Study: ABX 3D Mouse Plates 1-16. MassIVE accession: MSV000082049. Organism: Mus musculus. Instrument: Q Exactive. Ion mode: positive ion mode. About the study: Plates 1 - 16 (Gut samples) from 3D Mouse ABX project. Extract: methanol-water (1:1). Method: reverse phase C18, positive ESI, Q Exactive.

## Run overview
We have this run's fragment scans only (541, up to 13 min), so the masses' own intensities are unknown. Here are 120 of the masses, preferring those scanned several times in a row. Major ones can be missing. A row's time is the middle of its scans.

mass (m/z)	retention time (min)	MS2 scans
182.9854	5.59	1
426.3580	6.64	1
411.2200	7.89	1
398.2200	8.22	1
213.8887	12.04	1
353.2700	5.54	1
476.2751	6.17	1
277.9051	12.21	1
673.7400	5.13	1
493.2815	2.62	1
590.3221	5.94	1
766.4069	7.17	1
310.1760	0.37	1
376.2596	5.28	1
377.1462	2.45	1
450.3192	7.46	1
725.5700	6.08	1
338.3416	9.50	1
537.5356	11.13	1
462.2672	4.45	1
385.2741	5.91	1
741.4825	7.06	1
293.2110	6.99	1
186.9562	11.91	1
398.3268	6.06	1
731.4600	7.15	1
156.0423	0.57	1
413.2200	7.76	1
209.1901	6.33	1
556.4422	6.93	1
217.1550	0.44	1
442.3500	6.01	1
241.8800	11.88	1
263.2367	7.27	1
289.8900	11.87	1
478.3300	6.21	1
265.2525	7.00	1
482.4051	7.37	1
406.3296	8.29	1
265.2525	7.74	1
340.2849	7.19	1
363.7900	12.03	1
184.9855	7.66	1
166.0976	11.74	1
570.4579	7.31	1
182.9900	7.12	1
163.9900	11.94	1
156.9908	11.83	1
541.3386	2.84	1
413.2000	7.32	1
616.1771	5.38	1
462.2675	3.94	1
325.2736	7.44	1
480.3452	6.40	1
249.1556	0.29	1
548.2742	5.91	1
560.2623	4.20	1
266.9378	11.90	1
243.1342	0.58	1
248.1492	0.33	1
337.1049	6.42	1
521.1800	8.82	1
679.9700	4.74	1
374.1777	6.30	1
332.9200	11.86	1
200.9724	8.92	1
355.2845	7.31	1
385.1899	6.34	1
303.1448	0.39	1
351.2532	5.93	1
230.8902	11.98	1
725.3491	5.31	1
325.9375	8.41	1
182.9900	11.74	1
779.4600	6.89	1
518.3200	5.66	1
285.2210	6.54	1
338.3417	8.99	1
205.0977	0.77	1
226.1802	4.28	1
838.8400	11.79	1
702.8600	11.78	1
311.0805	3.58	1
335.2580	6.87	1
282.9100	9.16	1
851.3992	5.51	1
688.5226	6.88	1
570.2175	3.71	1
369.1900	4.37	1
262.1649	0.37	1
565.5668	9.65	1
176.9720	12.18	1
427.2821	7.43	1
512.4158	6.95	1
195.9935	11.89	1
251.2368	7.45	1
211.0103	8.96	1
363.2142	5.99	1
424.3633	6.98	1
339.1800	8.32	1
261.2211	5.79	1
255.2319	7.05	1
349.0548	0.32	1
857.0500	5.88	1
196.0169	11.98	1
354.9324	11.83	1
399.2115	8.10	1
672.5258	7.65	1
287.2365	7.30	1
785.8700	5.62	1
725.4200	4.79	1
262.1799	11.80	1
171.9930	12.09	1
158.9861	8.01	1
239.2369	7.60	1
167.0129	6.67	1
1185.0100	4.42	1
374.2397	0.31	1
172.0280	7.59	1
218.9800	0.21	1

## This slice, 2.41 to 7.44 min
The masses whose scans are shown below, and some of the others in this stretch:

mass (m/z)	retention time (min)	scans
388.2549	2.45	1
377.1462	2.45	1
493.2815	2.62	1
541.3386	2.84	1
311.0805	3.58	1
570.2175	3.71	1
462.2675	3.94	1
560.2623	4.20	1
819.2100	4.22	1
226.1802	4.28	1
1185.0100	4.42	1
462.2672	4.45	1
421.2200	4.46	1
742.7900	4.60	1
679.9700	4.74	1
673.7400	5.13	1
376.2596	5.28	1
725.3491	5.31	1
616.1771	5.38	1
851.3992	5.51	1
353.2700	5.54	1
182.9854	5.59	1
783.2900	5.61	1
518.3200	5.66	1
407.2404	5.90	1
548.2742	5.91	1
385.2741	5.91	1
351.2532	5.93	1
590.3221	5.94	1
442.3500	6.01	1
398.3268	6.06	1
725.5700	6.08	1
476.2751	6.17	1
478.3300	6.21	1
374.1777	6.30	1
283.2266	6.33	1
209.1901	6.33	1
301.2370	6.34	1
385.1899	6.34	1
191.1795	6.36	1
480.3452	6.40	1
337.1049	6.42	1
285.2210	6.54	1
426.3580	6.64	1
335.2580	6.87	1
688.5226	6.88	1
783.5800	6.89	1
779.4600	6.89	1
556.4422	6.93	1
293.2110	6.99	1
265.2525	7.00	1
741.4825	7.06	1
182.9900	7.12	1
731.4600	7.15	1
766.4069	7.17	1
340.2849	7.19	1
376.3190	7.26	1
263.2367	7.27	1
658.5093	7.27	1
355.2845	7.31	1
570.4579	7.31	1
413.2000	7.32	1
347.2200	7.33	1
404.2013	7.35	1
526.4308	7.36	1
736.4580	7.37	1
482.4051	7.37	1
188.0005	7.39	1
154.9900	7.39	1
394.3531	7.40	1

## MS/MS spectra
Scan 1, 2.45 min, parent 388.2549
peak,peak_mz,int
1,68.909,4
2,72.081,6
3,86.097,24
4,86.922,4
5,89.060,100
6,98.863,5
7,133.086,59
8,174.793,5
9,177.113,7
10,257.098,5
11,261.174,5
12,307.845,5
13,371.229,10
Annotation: The ion is C16H38NO9+. Likely class: Organooxygen compounds.
Peak formulas, by exact mass:
371.229 C16H35O9+ (loss of NH3)
177.113 C8H17O4+
133.086 C6H13O3+
89.060 C4H9O2+

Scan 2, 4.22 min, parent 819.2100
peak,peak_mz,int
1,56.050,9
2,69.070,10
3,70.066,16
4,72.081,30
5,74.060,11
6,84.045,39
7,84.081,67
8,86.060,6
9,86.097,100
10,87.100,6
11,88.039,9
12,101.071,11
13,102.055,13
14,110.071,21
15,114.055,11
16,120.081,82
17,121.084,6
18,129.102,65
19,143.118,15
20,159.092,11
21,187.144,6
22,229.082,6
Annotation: Low-mass fragments fit 159.092 C10H11N2+, 143.118 C7H15N2O+, 129.102 C6H13N2O+, 120.081 C8H10N+, 114.055 C5H8NO2+, 110.071 C5H8N3+, 102.055 C4H8NO2+, 101.071 C4H9N2O+, 88.039 C3H6NO2+, 86.097 C5H12N+, 86.060 C4H8NO+, 84.081 C5H10N+, 84.045 C4H6NO+, 74.060 C3H8NO+, 72.081 C4H10N+, 70.066 C4H8N+, 69.070 C5H9+, 56.050 C3H6N+.

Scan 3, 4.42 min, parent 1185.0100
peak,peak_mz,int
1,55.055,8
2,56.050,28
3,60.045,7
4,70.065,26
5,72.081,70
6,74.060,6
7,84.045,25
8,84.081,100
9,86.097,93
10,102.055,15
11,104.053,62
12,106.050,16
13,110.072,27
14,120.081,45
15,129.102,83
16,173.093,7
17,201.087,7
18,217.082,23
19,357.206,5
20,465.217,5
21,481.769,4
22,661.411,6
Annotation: Low-mass fragments fit 129.102 C6H13N2O+, 120.081 C8H10N+, 110.072 C5H8N3+, 106.050 C3H8NO3+, 102.055 C4H8NO2+, 86.097 C5H12N+, 84.081 C5H10N+, 84.045 C4H6NO+, 74.060 C3H8NO+, 72.081 C4H10N+, 70.065 C4H8N+, 60.045 C2H6NO+, 56.050 C3H6N+, 55.055 C4H7+.

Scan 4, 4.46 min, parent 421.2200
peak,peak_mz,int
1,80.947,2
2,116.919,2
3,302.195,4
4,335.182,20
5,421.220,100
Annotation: The ion is C21H34NaO7+.
Peak formulas, by exact mass:
421.220 precursor
335.182 C17H28NaO5+ (loss of C4H6O2)

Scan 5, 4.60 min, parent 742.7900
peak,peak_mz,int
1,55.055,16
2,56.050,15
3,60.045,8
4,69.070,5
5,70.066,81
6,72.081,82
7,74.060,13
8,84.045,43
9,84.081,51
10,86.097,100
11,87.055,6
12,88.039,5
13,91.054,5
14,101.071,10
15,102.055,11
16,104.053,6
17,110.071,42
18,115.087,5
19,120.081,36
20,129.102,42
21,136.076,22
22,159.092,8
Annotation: Low-mass fragments fit 159.092 C10H11N2+, 136.076 C8H10NO+, 129.102 C6H13N2O+, 120.081 C8H10N+, 110.071 C5H8N3+, 102.055 C4H8NO2+, 101.071 C4H9N2O+, 88.039 C3H6NO2+, 87.055 C3H7N2O+, 86.097 C5H12N+, 84.081 C5H10N+, 84.045 C4H6NO+, 74.060 C3H8NO+, 72.081 C4H10N+, 70.066 C4H8N+, 69.070 C5H9+, 60.045 C2H6NO+, 56.050 C3H6N+, 55.055 C4H7+. Formula candidates: C50H100N3+ 0.22.

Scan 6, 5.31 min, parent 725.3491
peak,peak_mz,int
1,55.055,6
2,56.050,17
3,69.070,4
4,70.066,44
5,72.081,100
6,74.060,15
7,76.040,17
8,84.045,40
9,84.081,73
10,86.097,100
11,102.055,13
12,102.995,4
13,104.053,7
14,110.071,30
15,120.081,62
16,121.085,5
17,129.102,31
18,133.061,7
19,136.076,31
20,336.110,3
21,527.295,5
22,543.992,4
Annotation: Low-mass fragments fit 136.076 C8H10NO+, 129.102 C6H13N2O+, 120.081 C8H10N+, 110.071 C5H8N3+, 102.055 C4H8NO2+, 86.097 C5H12N+, 84.081 C5H10N+, 84.045 C4H6NO+, 76.040 C2H6NO2+, 74.060 C3H8NO+, 72.081 C4H10N+, 70.066 C4H8N+, 56.050 C3H6N+, 55.055 C4H7+.

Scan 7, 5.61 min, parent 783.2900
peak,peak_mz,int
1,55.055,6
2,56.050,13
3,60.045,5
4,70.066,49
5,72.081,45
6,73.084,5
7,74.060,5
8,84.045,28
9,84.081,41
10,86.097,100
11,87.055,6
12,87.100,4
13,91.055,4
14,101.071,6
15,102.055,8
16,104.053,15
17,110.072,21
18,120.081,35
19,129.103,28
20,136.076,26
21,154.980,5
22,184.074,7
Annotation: Low-mass fragments fit 136.076 C8H10NO+, 129.103 C6H13N2O+, 120.081 C8H10N+, 110.072 C5H8N3+, 102.055 C4H8NO2+, 101.071 C4H9N2O+, 87.055 C3H7N2O+, 86.097 C5H12N+, 84.081 C5H10N+, 84.045 C4H6NO+, 74.060 C3H8NO+, 72.081 C4H10N+, 70.066 C4H8N+, 55.055 C4H7+.

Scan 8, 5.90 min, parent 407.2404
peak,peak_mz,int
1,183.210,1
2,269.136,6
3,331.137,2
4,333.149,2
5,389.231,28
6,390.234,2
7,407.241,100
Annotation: Ion C21H36NaO6+, likely [M+Na]+ of C21H36O6; structure open.
Peak formulas, by exact mass:
407.241 precursor
389.231 C21H34NaO5+ (loss of H2O)
269.136 C12H22NaO5+

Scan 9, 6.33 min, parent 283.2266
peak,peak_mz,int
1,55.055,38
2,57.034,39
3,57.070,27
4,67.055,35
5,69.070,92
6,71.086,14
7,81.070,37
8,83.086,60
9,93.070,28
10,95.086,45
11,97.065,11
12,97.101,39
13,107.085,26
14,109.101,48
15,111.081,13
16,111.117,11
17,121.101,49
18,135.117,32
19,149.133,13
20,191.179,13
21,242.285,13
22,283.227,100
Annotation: The ion is C17H31O3+. Likely class: Glycerolipids.
Peak formulas, by exact mass:
283.227 precursor
191.179 C14H23+ (loss of C3H8O3)
149.133 C11H17+
135.117 C10H15+
121.101 C9H13+
111.117 C8H15+
111.081 C7H11O+
109.101 C8H13+
107.085 C8H11+
97.101 C7H13+
97.065 C6H9O+
95.086 C7H11+
93.070 C7H9+
83.086 C6H11+
81.070 C6H9+
71.086 C5H11+
69.070 C5H9+
67.055 C5H7+
57.070 C4H9+
57.034 C3H5O+
55.055 C4H7+

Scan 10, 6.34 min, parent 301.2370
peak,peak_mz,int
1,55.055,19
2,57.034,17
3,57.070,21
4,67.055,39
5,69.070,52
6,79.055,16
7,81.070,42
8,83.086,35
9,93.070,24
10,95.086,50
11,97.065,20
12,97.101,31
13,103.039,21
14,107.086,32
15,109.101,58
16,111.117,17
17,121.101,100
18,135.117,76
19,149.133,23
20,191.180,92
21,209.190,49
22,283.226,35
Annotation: Tentatively the lipid MG 14:1 (C17H32O4, [M+H]+).
Peak formulas, by exact mass:
283.226 C17H31O3+ (loss of H2O)
209.190 C14H25O+ (loss of C3H8O3)
191.180 C14H23+
149.133 C11H17+
135.117 C10H15+
121.101 C9H13+
111.117 C8H15+
109.101 C8H13+
107.086 C8H11+
103.039 C4H7O3+
97.101 C7H13+
97.065 C6H9O+
95.086 C7H11+
93.070 C7H9+
83.086 C6H11+
81.070 C6H9+
79.055 C6H7+
69.070 C5H9+
67.055 C5H7+
57.070 C4H9+
57.034 C3H5O+
55.055 C4H7+

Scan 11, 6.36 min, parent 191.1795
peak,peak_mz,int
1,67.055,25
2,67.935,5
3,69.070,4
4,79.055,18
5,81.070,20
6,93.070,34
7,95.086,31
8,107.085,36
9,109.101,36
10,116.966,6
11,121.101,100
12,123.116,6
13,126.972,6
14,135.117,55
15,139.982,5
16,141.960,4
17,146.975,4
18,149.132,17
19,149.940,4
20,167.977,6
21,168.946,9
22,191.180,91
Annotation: The ion is C14H23+.
Peak formulas, by exact mass:
191.180 precursor
149.132 C11H17+ (loss of C3H6)
135.117 C10H15+ (loss of C4H8)
123.116 C9H15+ (loss of C5H8)
121.101 C9H13+ (loss of C5H10)
109.101 C8H13+ (loss of C6H10)
107.085 C8H11+ (loss of C6H12)
95.086 C7H11+ (loss of C7H12)
93.070 C7H9+ (loss of C7H14)
81.070 C6H9+
79.055 C6H7+
69.070 C5H9+
67.055 C5H7+

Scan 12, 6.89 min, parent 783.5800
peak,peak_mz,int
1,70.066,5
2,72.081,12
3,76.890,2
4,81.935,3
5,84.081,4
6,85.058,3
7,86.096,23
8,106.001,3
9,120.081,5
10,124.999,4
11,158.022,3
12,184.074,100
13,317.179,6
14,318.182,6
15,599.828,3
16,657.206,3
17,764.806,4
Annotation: Low-mass fragments fit 120.081 C8H10N+, 86.096 C5H12N+, 72.081 C4H10N+, 70.066 C4H8N+.

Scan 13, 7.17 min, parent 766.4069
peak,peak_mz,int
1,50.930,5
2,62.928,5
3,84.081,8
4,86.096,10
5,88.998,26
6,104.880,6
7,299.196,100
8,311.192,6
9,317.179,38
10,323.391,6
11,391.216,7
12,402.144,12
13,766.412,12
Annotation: Low-mass fragments fit 86.096 C5H12N+, 84.081 C5H10N+.

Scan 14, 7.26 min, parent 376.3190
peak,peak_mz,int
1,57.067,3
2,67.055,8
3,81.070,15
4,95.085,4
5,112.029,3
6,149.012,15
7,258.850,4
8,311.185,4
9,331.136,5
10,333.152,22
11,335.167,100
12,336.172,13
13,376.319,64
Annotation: Low-mass fragments fit 81.070 C6H9+, 67.055 C5H7+.

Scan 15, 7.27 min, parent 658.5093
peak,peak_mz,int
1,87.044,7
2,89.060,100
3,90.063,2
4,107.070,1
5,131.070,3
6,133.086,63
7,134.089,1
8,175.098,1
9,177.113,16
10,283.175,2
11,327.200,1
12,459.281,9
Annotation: Ion C33H72NO11+, likely [M+NH4]+ of C33H68O11; structure open.
Peak formulas, by exact mass:
459.281 C20H43O11+
177.113 C8H17O4+
133.086 C6H13O3+
89.060 C4H9O2+
87.044 C4H7O2+
Structure candidates for C33H68O11 [M+NH4]+, most likely first:
C13-Alcohol-10-ethoxylate, CCCCCCCCCCCCCOCCOCCOCCOCCOCCOCCOCCOCCOCCOCCO (0.23)
CCCCCCCCCCCC(C)OCCOCCOCCOCCOCCOCCOCCOCCOCCOCCO (0.20)
CC(C)CCCCCCCCCCOCCOCCOCCOCCOCCOCCOCCOCCOCCOCCO (0.05)
not listed (0.52)

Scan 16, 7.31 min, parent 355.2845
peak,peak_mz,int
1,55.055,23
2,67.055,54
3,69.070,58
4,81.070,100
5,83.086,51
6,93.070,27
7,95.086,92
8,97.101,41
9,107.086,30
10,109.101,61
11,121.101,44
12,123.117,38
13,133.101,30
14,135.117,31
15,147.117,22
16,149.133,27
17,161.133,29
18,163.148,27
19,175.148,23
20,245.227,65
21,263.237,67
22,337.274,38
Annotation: Ion C21H39O4+, likely [M+H]+ of C21H38O4; structure open.
Peak formulas, by exact mass:
337.274 C21H37O3+ (loss of H2O)
263.237 C18H31O+ (loss of C3H8O3)
245.227 C18H29+
175.148 C13H19+
163.148 C12H19+
161.133 C12H17+
149.133 C11H17+
147.117 C11H15+
135.117 C10H15+
133.101 C10H13+
123.117 C9H15+
121.101 C9H13+
109.101 C8H13+
107.086 C8H11+
97.101 C7H13+
95.086 C7H11+
93.070 C7H9+
83.086 C6H11+
81.070 C6H9+
69.070 C5H9+
67.055 C5H7+
55.055 C4H7+

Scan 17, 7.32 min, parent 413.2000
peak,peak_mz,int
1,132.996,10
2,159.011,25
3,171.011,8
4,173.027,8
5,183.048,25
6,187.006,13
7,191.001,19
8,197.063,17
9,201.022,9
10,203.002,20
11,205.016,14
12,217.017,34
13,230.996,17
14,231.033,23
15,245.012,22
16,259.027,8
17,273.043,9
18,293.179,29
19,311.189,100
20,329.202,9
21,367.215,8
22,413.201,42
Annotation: Formula candidates: C21H33O6S+ 0.12.

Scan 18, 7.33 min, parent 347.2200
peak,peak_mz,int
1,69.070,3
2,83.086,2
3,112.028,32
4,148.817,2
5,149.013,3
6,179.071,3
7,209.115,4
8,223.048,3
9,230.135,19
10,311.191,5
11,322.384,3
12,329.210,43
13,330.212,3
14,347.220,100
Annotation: Ion C19H32NaO4+, likely [M+Na]+ of C19H32O4; structure open. This scan alone may not settle the call.
Peak formulas, by exact mass:
347.220 precursor
329.210 C19H30NaO3+ (loss of H2O)
209.115 C10H18NaO3+
179.071 C10H11O3+
83.086 C6H11+
69.070 C5H9+

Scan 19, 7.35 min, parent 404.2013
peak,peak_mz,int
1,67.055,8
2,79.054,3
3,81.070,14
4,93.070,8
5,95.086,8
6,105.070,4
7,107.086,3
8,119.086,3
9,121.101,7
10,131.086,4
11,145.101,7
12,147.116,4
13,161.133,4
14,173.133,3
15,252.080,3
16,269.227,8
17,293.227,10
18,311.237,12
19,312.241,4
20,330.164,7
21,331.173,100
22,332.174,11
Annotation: Low-mass fragments fit 145.101 C11H13+, 121.101 C9H13+, 95.086 C7H11+, 93.070 C7H9+, 81.070 C6H9+, 67.055 C5H7+.

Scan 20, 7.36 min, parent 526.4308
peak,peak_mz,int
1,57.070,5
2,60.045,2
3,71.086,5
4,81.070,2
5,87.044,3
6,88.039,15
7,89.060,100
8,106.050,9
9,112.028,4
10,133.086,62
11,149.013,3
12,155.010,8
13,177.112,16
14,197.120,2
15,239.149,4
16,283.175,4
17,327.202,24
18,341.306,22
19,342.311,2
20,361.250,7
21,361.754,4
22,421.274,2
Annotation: Ion C27H60NO8+, likely [M+NH4]+ of C27H56O8; structure open.
Peak formulas, by exact mass:
327.202 C14H31O8+
239.149 C10H23O6+
71.086 C5H11+
57.070 C4H9+
Structure candidates for C27H56O8 [M+NH4]+, most likely first:
CCCCCCCCCCCCCOCCOCCOCCOCCOCCOCCOCCO (0.22)
CCCCCCCCCCCC(C)OCCOCCOCCOCCOCCOCCOCCO (in silico) (0.06)
CC(C)CCCCCCCCCCOCCOCCOCCOCCOCCOCCOCCO (0.04)
not listed (0.68)

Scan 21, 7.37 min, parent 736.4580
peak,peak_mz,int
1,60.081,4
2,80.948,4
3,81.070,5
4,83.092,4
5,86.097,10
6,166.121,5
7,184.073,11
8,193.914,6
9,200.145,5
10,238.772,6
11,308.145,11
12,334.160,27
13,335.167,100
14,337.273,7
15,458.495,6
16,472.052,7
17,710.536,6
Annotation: Low-mass fragments fit 86.097 C5H12N+. Formula candidates: C47H62NO6+ 0.27; C38H67NNaO11+ 0.09.

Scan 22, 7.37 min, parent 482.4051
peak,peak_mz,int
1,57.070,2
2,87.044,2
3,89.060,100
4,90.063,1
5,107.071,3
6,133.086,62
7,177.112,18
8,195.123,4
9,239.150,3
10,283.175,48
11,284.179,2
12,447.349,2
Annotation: Ion C25H56NO7+, likely [M+NH4]+ of C25H52O7; structure open. Likely class: Organooxygen compounds.
Peak formulas, by exact mass:
283.175 C12H27O7+
Structure candidates for C25H52O7 [M+NH4]+, most likely first:
CCCCCCCCCCCCCOCCOCCOCCOCCOCCOCCO (0.27)
CCCCCCCCCCCC(C)OCCOCCOCCOCCOCCOCCO (in silico) (0.08)
not listed (0.65)

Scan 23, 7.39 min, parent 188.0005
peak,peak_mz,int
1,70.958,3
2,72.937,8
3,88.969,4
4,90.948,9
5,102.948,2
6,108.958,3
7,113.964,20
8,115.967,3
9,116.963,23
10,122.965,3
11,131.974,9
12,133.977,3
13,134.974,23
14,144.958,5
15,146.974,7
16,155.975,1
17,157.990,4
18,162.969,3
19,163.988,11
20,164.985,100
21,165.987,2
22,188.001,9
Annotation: Reads as inorganic or metal-containing ion.

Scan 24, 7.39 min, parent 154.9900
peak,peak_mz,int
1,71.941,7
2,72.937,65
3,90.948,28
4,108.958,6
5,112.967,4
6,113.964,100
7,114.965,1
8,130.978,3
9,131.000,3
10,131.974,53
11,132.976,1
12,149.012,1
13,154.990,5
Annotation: Reads as inorganic or metal-containing ion.

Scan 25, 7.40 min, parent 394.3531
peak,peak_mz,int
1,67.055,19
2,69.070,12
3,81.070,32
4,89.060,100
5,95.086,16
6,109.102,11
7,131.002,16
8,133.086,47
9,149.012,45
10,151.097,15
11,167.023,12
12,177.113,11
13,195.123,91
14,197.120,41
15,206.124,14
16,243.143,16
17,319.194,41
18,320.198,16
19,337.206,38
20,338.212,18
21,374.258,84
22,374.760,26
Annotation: The ion is C21H48NO5+. This scan alone may not settle the call.

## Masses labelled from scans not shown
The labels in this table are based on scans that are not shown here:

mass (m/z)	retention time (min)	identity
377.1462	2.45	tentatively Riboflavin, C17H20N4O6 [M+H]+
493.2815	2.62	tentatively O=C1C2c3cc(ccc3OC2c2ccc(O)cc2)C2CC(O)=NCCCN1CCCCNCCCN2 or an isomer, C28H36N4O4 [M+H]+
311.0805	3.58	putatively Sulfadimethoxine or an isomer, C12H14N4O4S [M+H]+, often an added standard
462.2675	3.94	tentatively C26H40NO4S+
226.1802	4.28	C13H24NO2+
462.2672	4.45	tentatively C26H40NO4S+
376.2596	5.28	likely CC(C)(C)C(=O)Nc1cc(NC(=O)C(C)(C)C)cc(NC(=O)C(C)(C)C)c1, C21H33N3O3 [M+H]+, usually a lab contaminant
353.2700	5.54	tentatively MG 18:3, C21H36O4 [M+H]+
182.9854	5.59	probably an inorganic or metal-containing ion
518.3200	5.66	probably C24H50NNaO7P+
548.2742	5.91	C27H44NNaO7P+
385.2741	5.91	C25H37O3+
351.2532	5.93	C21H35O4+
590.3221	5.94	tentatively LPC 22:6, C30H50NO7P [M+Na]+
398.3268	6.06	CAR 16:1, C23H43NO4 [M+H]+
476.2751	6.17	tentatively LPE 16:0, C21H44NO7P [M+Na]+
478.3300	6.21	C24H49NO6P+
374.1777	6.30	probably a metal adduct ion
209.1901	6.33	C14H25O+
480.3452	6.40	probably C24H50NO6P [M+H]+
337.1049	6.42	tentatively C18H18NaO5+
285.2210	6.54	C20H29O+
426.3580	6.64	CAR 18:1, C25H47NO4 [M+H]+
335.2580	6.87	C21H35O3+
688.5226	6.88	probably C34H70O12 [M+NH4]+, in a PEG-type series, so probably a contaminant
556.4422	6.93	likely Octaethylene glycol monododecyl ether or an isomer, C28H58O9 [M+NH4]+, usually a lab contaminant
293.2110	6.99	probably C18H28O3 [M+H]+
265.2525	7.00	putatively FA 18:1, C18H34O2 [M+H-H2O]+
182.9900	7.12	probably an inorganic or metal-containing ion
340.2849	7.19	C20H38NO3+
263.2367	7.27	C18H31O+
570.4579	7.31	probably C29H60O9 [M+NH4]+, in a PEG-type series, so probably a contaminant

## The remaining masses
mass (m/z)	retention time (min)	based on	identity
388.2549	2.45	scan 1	C16H38NO9+
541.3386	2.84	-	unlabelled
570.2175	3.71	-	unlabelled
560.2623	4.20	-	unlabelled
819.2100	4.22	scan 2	unlabelled
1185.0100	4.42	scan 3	unlabelled
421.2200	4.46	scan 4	C21H34NaO7+
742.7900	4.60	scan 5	unlabelled
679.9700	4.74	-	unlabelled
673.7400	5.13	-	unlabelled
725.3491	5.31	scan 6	unlabelled
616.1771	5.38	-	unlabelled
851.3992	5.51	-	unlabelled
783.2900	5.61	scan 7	unlabelled
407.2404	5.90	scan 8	probably C21H36O6 [M+Na]+
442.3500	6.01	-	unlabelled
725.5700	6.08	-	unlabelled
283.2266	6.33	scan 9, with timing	probably [M+H-H2O]+ of the molecule that gives 301.2370 (tentatively MG 14:1)
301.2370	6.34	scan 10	tentatively MG 14:1, C17H32O4 [M+H]+
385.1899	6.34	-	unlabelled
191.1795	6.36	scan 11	C14H23+
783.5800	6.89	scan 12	unlabelled
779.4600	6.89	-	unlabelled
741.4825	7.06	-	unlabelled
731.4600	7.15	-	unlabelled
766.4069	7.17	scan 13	unlabelled
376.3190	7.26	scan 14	unlabelled
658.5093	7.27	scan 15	probably C33H68O11 [M+NH4]+
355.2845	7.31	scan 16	probably C21H38O4 [M+H]+
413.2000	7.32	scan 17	unlabelled
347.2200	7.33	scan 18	probably C19H32O4 [M+Na]+
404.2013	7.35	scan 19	unlabelled
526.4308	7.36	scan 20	probably C27H56O8 [M+NH4]+, in a PEG-type series, so probably a contaminant
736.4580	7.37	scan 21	unlabelled
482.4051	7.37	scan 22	probably C25H52O7 [M+NH4]+, in a PEG-type series, so probably a contaminant
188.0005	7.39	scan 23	probably an inorganic or metal-containing ion
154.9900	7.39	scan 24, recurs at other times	probably an inorganic or metal-containing ion (perhaps background, or a peak's tail)
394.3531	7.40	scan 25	probably C21H48NO5+, in a PEG-type series, so probably a contaminant

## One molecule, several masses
- At 6.34 min, 2 masses probably come from one molecule, tentatively MG 14:1 (C17H32O4): 301.2370 [M+H]+ and 283.2266 [M+H-H2O]+.